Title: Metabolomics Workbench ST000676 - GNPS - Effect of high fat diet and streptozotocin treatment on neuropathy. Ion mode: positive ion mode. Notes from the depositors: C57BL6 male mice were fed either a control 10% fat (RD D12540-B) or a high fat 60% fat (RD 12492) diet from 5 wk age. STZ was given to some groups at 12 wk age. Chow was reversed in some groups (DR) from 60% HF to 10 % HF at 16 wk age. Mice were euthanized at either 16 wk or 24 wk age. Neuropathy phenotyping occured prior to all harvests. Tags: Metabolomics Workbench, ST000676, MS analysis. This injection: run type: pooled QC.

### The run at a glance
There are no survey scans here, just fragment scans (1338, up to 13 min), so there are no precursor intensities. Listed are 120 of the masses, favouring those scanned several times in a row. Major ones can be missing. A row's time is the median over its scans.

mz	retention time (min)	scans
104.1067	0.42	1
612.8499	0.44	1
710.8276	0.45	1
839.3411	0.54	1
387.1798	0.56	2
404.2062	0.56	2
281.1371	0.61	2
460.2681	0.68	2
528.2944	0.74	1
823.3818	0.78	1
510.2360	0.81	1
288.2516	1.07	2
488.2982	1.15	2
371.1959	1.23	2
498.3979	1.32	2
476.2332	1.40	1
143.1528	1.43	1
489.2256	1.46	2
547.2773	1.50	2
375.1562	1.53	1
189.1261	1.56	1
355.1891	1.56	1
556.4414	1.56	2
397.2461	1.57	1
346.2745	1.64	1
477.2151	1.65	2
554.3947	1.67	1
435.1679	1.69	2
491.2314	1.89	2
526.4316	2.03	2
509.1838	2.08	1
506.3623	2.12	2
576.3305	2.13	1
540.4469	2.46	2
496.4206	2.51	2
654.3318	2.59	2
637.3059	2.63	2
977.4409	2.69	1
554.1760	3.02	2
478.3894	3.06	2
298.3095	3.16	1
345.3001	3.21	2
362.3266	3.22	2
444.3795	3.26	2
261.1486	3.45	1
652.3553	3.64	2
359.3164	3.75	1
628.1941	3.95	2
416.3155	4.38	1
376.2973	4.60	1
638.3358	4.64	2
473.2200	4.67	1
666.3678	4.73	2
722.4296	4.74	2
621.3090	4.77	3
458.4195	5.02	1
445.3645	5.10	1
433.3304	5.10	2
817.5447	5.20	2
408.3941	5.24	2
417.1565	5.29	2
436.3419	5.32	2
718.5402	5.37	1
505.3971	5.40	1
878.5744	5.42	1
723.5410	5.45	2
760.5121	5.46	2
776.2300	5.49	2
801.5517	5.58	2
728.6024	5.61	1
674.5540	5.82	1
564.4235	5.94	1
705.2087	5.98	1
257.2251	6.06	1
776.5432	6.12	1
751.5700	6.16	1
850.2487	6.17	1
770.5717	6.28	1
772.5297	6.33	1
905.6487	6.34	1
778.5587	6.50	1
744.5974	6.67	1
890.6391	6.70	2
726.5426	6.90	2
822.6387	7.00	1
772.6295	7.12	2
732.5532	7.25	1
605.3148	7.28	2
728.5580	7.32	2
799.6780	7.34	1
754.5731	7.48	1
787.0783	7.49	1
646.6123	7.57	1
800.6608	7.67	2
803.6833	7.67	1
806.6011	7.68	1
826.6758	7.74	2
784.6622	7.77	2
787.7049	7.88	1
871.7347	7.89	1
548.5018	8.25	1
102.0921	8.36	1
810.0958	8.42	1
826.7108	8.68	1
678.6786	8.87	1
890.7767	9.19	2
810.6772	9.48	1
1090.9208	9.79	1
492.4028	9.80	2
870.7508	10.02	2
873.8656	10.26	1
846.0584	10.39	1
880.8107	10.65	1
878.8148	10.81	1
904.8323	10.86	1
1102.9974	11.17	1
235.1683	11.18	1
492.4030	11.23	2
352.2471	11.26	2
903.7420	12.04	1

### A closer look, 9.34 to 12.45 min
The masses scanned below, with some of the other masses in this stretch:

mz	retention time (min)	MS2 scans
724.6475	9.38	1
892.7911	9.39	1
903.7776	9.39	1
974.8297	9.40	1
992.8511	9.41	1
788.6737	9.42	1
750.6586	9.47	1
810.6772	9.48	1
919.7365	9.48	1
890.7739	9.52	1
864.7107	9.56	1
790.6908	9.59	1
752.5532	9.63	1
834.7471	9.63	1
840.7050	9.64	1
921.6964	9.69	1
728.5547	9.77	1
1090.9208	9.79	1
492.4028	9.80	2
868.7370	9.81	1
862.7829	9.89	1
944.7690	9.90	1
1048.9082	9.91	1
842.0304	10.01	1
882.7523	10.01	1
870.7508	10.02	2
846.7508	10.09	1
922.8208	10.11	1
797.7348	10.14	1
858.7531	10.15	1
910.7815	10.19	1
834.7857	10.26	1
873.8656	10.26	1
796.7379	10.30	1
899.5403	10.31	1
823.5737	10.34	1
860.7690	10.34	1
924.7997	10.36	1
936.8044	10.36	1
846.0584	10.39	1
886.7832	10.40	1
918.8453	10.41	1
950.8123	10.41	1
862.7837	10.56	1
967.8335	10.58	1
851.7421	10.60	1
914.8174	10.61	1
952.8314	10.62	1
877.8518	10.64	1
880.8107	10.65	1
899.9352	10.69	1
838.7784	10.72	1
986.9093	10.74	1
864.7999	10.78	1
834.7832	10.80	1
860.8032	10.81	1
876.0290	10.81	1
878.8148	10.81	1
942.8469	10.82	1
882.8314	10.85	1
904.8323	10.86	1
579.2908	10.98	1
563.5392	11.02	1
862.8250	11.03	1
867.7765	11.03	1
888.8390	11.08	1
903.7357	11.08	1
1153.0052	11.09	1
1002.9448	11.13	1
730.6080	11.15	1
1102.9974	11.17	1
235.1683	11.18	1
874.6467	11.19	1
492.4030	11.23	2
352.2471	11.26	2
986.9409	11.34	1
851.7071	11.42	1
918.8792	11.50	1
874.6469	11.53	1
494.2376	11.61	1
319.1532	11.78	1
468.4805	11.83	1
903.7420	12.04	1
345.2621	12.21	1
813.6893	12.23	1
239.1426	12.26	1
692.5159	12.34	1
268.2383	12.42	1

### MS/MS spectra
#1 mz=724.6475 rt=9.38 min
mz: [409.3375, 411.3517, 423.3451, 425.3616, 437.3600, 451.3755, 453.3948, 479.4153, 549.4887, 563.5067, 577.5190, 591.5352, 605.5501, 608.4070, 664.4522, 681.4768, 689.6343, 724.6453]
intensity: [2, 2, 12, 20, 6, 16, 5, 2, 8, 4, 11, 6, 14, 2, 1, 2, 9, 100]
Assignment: The ion is C44H86NO6+.
Assigned peaks: 423.3451 = C26H47O4+ | 425.3616 = C26H49O4+ | 437.3600 = C27H49O4+ | 451.3755 = C28H51O4+ | 453.3948 = C28H53O4+ | 549.4887 = C35H65O4+ | 577.5190 = C37H69O4+ | 591.5352 = C38H71O4+ | 605.5501 = C39H73O4+ | 689.6343 = C44H83NO4+• | 724.6453 = C44H86NO6+ precursor

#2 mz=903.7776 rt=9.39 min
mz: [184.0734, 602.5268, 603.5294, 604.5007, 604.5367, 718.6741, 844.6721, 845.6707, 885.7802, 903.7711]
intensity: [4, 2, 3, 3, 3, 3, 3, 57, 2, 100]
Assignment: Best ion formula, uncertain: C55H103N2O7+. This ion alone may not settle the call.

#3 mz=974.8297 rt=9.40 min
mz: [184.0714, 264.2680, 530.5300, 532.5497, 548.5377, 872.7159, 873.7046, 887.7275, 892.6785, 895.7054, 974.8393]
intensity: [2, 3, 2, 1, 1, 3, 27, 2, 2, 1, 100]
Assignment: Best ion formula, uncertain: C60H112NO8+. This ion alone may not settle the call.

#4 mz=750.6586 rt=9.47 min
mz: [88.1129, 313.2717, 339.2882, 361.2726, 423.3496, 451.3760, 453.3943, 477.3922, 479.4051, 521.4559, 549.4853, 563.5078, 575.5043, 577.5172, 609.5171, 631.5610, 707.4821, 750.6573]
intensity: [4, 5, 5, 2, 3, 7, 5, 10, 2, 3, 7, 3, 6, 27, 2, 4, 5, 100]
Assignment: The ion is C46H88NO6+.
Assigned peaks: 313.2717 = C19H37O3+ | 339.2882 = C21H39O3+ | 361.2726 = C23H37O3+ | 451.3760 = C28H51O4+ | 453.3943 = C28H53O4+ | 477.3922 = C30H53O4+ | 521.4559 = C33H61O4+ | 549.4853 = C35H65O4+ | 575.5043 = C37H67O4+ | 577.5172 = C37H69O4+ | 631.5610 = C41H75O4+ | 750.6573 = C46H88NO6+ precursor

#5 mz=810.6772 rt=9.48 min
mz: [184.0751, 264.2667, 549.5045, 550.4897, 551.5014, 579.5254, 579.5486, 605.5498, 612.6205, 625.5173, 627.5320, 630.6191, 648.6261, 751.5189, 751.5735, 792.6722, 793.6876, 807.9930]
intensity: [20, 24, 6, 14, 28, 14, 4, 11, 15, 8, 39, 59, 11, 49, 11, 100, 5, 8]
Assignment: C48H92NO8+; most likely C48H91NO8 as [M+H]+. No structure assigned. Class: Sphingolipids.
Assigned peaks: 184.0751 = C12H10NO+ | 264.2667 = C18H34N+ | 551.5014 = C35H67O4+ | 605.5498 = C39H73O4+ | 612.6205 = C43H80O+• | 630.6191 = C42H80NO2+ | 648.6261 = C42H82NO3+ | 792.6722 = C48H90NO7+ (loss of H2O)

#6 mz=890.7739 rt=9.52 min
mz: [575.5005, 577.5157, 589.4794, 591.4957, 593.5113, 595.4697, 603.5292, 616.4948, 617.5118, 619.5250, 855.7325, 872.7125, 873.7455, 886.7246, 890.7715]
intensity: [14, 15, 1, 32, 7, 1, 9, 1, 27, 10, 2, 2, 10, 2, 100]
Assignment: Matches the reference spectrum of TG 52:3;O: C55H100O7, ion [M+NH4]+. (triacylglycerol).
Assigned peaks: 575.5005 = C37H67O4+ | 577.5157 = C37H69O4+ | 591.4957 = C37H67O5+ | 593.5113 = C37H69O5+ | 617.5118 = C39H69O5+ | 619.5250 = C39H71O5+ | 890.7715 = C55H104NO7+ precursor

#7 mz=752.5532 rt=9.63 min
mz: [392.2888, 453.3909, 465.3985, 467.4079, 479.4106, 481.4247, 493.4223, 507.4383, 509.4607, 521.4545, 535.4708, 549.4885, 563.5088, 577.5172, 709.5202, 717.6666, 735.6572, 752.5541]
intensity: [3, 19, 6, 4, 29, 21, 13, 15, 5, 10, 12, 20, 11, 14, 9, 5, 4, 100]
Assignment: Probably PE O-36:2, C41H80NO7P, as [M+Na]+. This ion alone may not settle the call.
Assigned peaks: 479.4106 = C30H55O4+ | 549.4885 = C35H65O4+ | 752.5541 = C41H80NNaO7P+ precursor

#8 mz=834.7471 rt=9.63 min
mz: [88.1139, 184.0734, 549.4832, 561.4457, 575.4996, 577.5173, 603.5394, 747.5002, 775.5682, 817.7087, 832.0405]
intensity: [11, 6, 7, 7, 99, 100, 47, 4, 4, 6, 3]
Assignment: The ion is C52H100NO6+. Class: Glycerolipids.
Assigned peaks: 549.4832 = C35H65O4+ | 575.4996 = C37H67O4+ | 577.5173 = C37H69O4+

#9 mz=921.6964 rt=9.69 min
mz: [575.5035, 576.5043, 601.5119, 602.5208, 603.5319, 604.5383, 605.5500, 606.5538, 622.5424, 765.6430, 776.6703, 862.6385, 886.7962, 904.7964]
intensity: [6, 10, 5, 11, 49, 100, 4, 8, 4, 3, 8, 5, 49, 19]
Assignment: Best ion formula, uncertain: C59H94NaO6+.
Assigned peaks: 575.5035 = C37H67O4+ | 601.5119 = C37H70NaO4+

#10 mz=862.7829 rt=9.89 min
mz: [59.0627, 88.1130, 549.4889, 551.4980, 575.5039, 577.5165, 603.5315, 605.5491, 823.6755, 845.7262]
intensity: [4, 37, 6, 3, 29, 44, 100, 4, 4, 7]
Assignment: The ion is C54H104NO6+. Class: Glycerolipids.
Assigned peaks: 549.4889 = C35H65O4+ | 575.5039 = C37H67O4+ | 577.5165 = C37H69O4+ | 603.5315 = C39H71O4+

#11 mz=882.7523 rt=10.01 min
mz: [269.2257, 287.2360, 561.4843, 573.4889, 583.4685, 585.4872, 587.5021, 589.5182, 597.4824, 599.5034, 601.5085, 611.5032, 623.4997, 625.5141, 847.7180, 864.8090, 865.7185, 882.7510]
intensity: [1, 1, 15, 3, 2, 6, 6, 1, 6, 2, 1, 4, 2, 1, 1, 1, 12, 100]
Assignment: The ion is C56H100NO6+.
Assigned peaks: 269.2257 = C20H29+ | 287.2360 = C20H31O+ | 561.4843 = C36H65O4+ | 573.4889 = C37H65O4+ | 583.4685 = C38H63O4+ | 585.4872 = C38H65O4+ | 587.5021 = C38H67O4+ | 589.5182 = C38H69O4+ | 599.5034 = C39H67O4+ | 611.5032 = C40H67O4+ | 623.4997 = C41H67O4+ | 625.5141 = C41H69O4+ | 847.7180 = C56H95O5+ (loss of H2O + NH3) | 882.7510 = C56H100NO6+ precursor

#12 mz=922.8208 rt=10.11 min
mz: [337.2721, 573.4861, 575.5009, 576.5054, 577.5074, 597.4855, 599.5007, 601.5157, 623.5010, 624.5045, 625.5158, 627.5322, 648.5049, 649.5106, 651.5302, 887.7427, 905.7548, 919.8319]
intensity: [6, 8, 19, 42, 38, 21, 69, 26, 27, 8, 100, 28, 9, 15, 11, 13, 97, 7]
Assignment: Best ion formula, uncertain: C60H108NO5+. This ion alone may not settle the call.
Assigned peaks: 337.2721 = C21H37O3+ | 573.4861 = C37H65O4+ | 575.5009 = C37H67O4+ | 577.5074 = C36H67NO4+• | 597.4855 = C39H65O4+ | 599.5007 = C39H67O4+ | 601.5157 = C39H69O4+ | 623.5010 = C41H67O4+ | 625.5158 = C41H69O4+ | 627.5322 = C41H71O4+ | 651.5302 = C43H71O4+

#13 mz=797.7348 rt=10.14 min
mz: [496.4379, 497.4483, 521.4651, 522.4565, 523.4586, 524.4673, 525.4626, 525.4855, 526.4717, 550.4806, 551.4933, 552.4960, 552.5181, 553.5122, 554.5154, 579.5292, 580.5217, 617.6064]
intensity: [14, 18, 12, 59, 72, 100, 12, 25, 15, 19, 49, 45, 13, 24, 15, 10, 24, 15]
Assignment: Best ion formula, uncertain: C48H97N2O6+. This ion alone may not settle the call.
Assigned peaks: 496.4379 = C30H58NO4+ | 524.4673 = C32H62NO4+ | 525.4855 = C33H65O4+ | 552.4960 = C34H66NO4+ | 554.5154 = C34H68NO4+

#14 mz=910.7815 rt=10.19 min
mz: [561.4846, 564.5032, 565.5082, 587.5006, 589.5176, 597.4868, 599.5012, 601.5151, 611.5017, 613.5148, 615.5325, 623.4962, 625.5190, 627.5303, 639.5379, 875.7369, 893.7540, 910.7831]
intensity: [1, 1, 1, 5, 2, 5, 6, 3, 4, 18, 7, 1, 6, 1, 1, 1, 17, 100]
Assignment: triacylglycerol; TG 55:6; C58H100O6; [M+NH4]+.
Assigned peaks: 561.4846 = C36H65O4+ | 587.5006 = C38H67O4+ | 589.5176 = C38H69O4+ | 597.4868 = C39H65O4+ | 599.5012 = C39H67O4+ | 601.5151 = C39H69O4+ | 611.5017 = C40H67O4+ | 613.5148 = C40H69O4+ | 615.5325 = C40H71O4+ | 625.5190 = C41H69O4+ | 627.5303 = C41H71O4+ | 893.7540 = C58H101O6+ (loss of NH3) | 910.7831 = C58H104NO6+ precursor

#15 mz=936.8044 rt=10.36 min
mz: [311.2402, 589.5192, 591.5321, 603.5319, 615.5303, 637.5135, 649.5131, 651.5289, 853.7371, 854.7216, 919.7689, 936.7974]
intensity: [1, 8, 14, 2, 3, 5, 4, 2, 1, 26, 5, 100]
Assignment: The ion is C60H106NO6+. Class: Glycerolipids.
Assigned peaks: 589.5192 = C38H69O4+ | 591.5321 = C38H71O4+ | 603.5319 = C39H71O4+ | 615.5303 = C40H71O4+ | 637.5135 = C42H69O4+ | 651.5289 = C43H71O4+ | 854.7216 = C54H96NO6+ (loss of C6H10) | 919.7689 = C60H103O6+ (loss of NH3) | 936.7974 = C60H106NO6+ precursor

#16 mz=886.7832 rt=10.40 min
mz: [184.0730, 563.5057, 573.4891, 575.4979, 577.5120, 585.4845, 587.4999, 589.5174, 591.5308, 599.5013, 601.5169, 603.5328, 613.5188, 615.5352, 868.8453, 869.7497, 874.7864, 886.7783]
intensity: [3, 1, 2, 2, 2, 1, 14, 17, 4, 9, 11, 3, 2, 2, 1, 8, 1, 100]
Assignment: The ion is C56H104NO6+. Class: Glycerolipids.
Assigned peaks: 563.5057 = C36H67O4+ | 573.4891 = C37H65O4+ | 585.4845 = C38H65O4+ | 587.4999 = C38H67O4+ | 589.5174 = C38H69O4+ | 591.5308 = C38H71O4+ | 599.5013 = C39H67O4+ | 601.5169 = C39H69O4+ | 603.5328 = C39H71O4+ | 613.5188 = C40H69O4+ | 615.5352 = C40H71O4+ | 886.7783 = C56H104NO6+ precursor

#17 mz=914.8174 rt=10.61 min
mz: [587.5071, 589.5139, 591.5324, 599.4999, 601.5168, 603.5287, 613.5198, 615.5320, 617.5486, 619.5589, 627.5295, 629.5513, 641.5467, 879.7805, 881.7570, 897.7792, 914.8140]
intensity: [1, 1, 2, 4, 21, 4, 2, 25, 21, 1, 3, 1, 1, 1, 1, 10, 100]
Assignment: The ion is C58H108NO6+. Class: Glycerolipids.
Assigned peaks: 589.5139 = C38H69O4+ | 591.5324 = C38H71O4+ | 599.4999 = C39H67O4+ | 601.5168 = C39H69O4+ | 613.5198 = C40H69O4+ | 615.5320 = C40H71O4+ | 617.5486 = C40H73O4+ | 627.5295 = C41H71O4+ | 641.5467 = C42H73O4+ | 879.7805 = C58H103O5+ (loss of H2O + NH3) | 914.8140 = C58H108NO6+ precursor

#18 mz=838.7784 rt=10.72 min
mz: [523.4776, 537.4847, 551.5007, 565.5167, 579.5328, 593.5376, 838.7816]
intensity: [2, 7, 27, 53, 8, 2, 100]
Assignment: Best ion formula, uncertain: C52H104NO6+.
Assigned peaks: 537.4847 = C34H65O4+ | 551.5007 = C35H67O4+ | 565.5167 = C36H69O4+ | 579.5328 = C37H71O4+ | 838.7816 = C52H104NO6+ precursor

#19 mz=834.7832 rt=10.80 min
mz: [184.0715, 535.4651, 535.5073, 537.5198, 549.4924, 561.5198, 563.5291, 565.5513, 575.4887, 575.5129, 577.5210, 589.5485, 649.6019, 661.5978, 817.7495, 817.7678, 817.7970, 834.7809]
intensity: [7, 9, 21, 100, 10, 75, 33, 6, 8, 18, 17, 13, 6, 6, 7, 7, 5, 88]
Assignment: The ion is C53H104NO5+.
Assigned peaks: 535.5073 = C35H67O3+ | 537.5198 = C35H69O3+ | 561.5198 = C37H69O3+ | 565.5513 = C37H73O3+ | 577.5210 = C37H69O4+ | 834.7809 = C53H104NO5+ precursor

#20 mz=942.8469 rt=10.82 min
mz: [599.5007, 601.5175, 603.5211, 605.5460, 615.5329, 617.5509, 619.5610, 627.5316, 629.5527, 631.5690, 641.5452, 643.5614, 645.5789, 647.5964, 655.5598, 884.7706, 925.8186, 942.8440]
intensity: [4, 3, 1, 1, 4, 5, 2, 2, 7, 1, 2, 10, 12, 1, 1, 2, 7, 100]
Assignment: triacylglycerol; TG 57:4; C60H108O6; [M+NH4]+.
Assigned peaks: 599.5007 = C39H67O4+ | 601.5175 = C39H69O4+ | 605.5460 = C39H73O4+ | 615.5329 = C40H71O4+ | 617.5509 = C40H73O4+ | 619.5610 = C40H75O4+ | 627.5316 = C41H71O4+ | 629.5527 = C41H73O4+ | 641.5452 = C42H73O4+ | 643.5614 = C42H75O4+ | 645.5789 = C42H77O4+ | 647.5964 = C42H79O4+ | 884.7706 = C56H102NO6+ (loss of C4H10) | 925.8186 = C60H109O6+ (loss of NH3) | 942.8440 = C60H112NO6+ precursor

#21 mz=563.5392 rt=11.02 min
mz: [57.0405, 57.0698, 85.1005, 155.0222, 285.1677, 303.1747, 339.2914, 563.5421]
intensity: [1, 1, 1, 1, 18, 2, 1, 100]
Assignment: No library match. Formula: undetermined. Small ions: 85.1005 C6H13+, 57.0698 C4H9+.

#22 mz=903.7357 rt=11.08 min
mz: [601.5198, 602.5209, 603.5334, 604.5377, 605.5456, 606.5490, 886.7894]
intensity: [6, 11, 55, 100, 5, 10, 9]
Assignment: Best ion formula, uncertain: C57H100NaO6+.
Assigned peaks: 601.5198 = C39H69O4+

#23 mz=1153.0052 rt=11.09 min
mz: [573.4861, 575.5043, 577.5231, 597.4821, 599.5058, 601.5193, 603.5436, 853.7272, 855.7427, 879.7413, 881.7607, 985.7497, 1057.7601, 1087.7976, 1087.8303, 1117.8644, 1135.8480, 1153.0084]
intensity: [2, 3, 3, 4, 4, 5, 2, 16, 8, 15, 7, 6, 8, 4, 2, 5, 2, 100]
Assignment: C73H134NO8+; most likely C73H130O8 as [M+NH4]+. No structure assigned.

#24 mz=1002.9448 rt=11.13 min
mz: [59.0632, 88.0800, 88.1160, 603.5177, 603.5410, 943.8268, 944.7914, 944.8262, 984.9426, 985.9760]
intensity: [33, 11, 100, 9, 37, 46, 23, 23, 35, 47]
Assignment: Best ion formula, uncertain: C64H124NO6+. A better scan would help confirm this.

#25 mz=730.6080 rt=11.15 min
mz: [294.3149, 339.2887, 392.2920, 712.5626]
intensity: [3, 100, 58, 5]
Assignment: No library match. Formula candidates: C42H85NO6P+ 0.73. The first would be C42H84NO6P as [M+H]+.

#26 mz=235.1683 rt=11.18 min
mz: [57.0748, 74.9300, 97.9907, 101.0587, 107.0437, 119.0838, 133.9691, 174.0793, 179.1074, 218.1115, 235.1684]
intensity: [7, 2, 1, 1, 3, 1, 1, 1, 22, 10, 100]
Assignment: Tentatively 3,5-Ditert-butyl-4-hydroxybenzaldehyde, CC(C)(C)c1cc(C=O)cc(C(C)(C)C)c1O or a related isomer (C15H22O2, [M+H]+).
Assigned peaks: 179.1074 = C11H15O2+ (loss of C4H8) | 235.1684 = C15H23O2+ precursor
Candidates for C15H22O2 [M+H]+, with the chance of each: 3,5-Ditert-butyl-4-hydroxybenzaldehyde, CC(C)(C)c1cc(C=O)cc(C(C)(C)C)c1O (43%) | 3,5-Di-tert-butylsalicylaldehyde, CC(C)(C)c1cc(C=O)c(O)c(C(C)(C)C)c1 (6%) | other (51%)

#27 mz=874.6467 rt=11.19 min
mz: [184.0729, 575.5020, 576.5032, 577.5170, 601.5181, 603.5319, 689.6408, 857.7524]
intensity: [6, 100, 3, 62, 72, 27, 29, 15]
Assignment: Best ion formula, uncertain: C48H93NO10P+.
Assigned peaks: 184.0729 = C5H15NO4P+ | 575.5020 = C37H67O4+ | 577.5170 = C37H69O4+ | 601.5181 = C39H69O4+ | 603.5319 = C39H71O4+ | 689.6408 = C45H85O4+

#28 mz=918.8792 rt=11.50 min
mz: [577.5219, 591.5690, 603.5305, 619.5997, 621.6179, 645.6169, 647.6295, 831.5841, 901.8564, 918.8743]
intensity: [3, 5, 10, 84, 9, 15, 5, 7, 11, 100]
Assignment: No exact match. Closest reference: TG 56:2 ([M+NH4]+ 932.8641), shifted by -13.9793 (+H2 -O). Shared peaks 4, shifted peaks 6. So [M+NH4]+ of C59H112O5. Likely change: a carbonyl reduced to CH2. The link is tentative.
Assigned peaks: 591.5690 = C39H75O3+ | 619.5997 = C41H79O3+ | 645.6169 = C43H81O3+ | 918.8743 = C59H116NO5+ precursor

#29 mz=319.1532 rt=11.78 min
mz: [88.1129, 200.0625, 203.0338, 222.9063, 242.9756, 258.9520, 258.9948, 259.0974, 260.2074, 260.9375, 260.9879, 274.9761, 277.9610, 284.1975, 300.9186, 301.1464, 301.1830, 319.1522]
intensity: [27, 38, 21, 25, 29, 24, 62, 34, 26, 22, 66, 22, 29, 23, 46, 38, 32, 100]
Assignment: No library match. Formula: undetermined. Small ions: 88.1129 C5H14N+.

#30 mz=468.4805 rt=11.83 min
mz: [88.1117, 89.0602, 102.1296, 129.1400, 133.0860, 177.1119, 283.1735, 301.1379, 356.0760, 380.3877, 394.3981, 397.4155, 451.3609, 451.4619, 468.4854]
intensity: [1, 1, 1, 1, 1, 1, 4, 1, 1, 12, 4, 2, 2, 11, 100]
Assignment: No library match. Formula: undetermined. Small ions: 133.0860 C6H13O3+, 89.0602 C4H9O2+, 88.1117 C5H14N+.

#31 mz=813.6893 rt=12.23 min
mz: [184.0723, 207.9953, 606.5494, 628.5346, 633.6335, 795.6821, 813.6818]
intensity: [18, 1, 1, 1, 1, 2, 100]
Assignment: C47H94N2O6P+; most likely C47H93N2O6P as [M+H]+. No structure assigned. Class: Sphingolipids.
Assigned peaks: 184.0723 = C5H15NO4P+ | 633.6335 = C46H81+ | 813.6818 = C47H94N2O6P+ precursor

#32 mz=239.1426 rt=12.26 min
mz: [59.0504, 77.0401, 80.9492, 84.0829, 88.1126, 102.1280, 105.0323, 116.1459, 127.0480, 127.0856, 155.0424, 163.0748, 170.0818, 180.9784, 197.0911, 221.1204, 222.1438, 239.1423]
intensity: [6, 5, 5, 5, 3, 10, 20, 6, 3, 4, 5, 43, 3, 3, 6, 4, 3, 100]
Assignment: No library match. Formula: undetermined. Small ions: 102.1280 C6H16N+, 88.1126 C5H14N+.

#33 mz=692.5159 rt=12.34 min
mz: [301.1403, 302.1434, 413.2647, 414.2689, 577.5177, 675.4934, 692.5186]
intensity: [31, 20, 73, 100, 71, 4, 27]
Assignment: Best ion formula, uncertain: C37H75NO8P+. Class: Glycerophospholipids.
Assigned peaks: 301.1403 = C11H26O7P+ | 413.2647 = C19H42O7P+ | 692.5186 = C37H75NO8P+ precursor

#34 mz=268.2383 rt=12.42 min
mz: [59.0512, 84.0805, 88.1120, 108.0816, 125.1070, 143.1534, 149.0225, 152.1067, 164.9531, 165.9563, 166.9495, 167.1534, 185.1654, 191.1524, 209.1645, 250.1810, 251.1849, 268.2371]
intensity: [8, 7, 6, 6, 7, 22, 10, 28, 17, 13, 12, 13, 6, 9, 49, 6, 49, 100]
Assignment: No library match. Formula: undetermined. Losses from the precursor: C3H9N to 209.1645. Small ions: 167.1534 C10H19N2+, 143.1534 C8H19N2+, 125.1070 C7H13N2+, 88.1120 C5H14N+, 84.0805 C5H10N+.

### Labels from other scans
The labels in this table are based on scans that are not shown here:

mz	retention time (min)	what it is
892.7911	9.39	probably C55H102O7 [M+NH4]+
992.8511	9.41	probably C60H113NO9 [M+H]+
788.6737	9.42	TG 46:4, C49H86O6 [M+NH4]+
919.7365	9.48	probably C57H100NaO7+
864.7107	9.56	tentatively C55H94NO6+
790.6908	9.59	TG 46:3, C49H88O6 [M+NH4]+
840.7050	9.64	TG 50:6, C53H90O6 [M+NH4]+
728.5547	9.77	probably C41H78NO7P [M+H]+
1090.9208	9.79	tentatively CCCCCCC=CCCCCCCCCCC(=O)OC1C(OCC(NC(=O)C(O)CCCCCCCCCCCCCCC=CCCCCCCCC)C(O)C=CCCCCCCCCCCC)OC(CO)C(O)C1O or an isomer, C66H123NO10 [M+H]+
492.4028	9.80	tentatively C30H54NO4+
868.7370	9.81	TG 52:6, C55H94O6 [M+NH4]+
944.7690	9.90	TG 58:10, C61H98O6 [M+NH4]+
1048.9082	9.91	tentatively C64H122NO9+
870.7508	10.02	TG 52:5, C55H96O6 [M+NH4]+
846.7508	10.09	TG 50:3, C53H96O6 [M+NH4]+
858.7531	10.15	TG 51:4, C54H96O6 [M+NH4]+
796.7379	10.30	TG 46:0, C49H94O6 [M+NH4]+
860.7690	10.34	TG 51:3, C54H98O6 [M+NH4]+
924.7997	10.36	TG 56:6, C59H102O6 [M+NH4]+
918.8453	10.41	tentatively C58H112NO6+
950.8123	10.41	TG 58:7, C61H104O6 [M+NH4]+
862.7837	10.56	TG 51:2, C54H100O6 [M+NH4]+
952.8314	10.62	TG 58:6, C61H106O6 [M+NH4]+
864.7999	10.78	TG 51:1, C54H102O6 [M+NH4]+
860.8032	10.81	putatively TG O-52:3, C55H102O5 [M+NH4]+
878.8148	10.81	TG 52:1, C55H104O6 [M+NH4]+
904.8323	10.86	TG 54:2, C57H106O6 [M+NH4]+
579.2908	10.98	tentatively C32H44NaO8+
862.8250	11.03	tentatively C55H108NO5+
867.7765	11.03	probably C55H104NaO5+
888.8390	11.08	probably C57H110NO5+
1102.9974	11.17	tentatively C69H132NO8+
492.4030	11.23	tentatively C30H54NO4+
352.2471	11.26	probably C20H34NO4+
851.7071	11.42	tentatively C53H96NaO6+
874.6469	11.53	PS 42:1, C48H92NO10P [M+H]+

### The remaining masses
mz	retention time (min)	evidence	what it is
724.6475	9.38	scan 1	C44H86NO6+
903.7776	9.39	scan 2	tentatively C55H103N2O7+
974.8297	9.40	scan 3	tentatively C60H112NO8+
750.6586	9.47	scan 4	C46H88NO6+
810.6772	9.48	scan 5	probably C48H91NO8 [M+H]+
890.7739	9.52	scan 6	putatively TG 52:3;O, C55H100O7 [M+NH4]+
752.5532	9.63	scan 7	likely PE O-36:2, C41H80NO7P [M+Na]+
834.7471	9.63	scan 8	C52H100NO6+
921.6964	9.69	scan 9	tentatively C59H94NaO6+
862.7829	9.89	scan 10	C54H104NO6+
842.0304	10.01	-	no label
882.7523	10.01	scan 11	C56H100NO6+
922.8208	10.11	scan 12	tentatively C60H108NO5+
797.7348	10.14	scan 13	tentatively C48H97N2O6+
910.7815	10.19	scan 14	TG 55:6, C58H100O6 [M+NH4]+
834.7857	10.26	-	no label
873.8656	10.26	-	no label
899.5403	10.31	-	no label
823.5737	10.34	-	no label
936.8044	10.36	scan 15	C60H106NO6+
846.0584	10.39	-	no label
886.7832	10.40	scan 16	C56H104NO6+
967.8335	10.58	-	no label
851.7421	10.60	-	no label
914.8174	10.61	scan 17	C58H108NO6+
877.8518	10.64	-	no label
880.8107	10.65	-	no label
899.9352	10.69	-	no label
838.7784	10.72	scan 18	tentatively C52H104NO6+
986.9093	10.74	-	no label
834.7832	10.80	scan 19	C53H104NO5+
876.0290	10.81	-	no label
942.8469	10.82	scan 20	TG 57:4, C60H108O6 [M+NH4]+
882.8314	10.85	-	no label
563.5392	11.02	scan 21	no label
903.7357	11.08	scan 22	tentatively C57H100NaO6+
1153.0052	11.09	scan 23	probably C73H130O8 [M+NH4]+
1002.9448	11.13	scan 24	tentatively C64H124NO6+
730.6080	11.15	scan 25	no label
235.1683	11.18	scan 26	tentatively 3,5-Ditert-butyl-4-hydroxybenzaldehyde or an isomer, C15H22O2 [M+H]+, usually a lab contaminant
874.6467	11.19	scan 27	tentatively C48H93NO10P+
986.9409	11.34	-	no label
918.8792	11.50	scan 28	probably C59H112O5 [M+NH4]+
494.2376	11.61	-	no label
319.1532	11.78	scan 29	no label
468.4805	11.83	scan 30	no label
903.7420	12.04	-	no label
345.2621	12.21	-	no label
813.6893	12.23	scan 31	probably C47H93N2O6P [M+H]+
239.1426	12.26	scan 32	no label
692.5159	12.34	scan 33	tentatively C37H75NO8P+
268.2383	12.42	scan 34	no label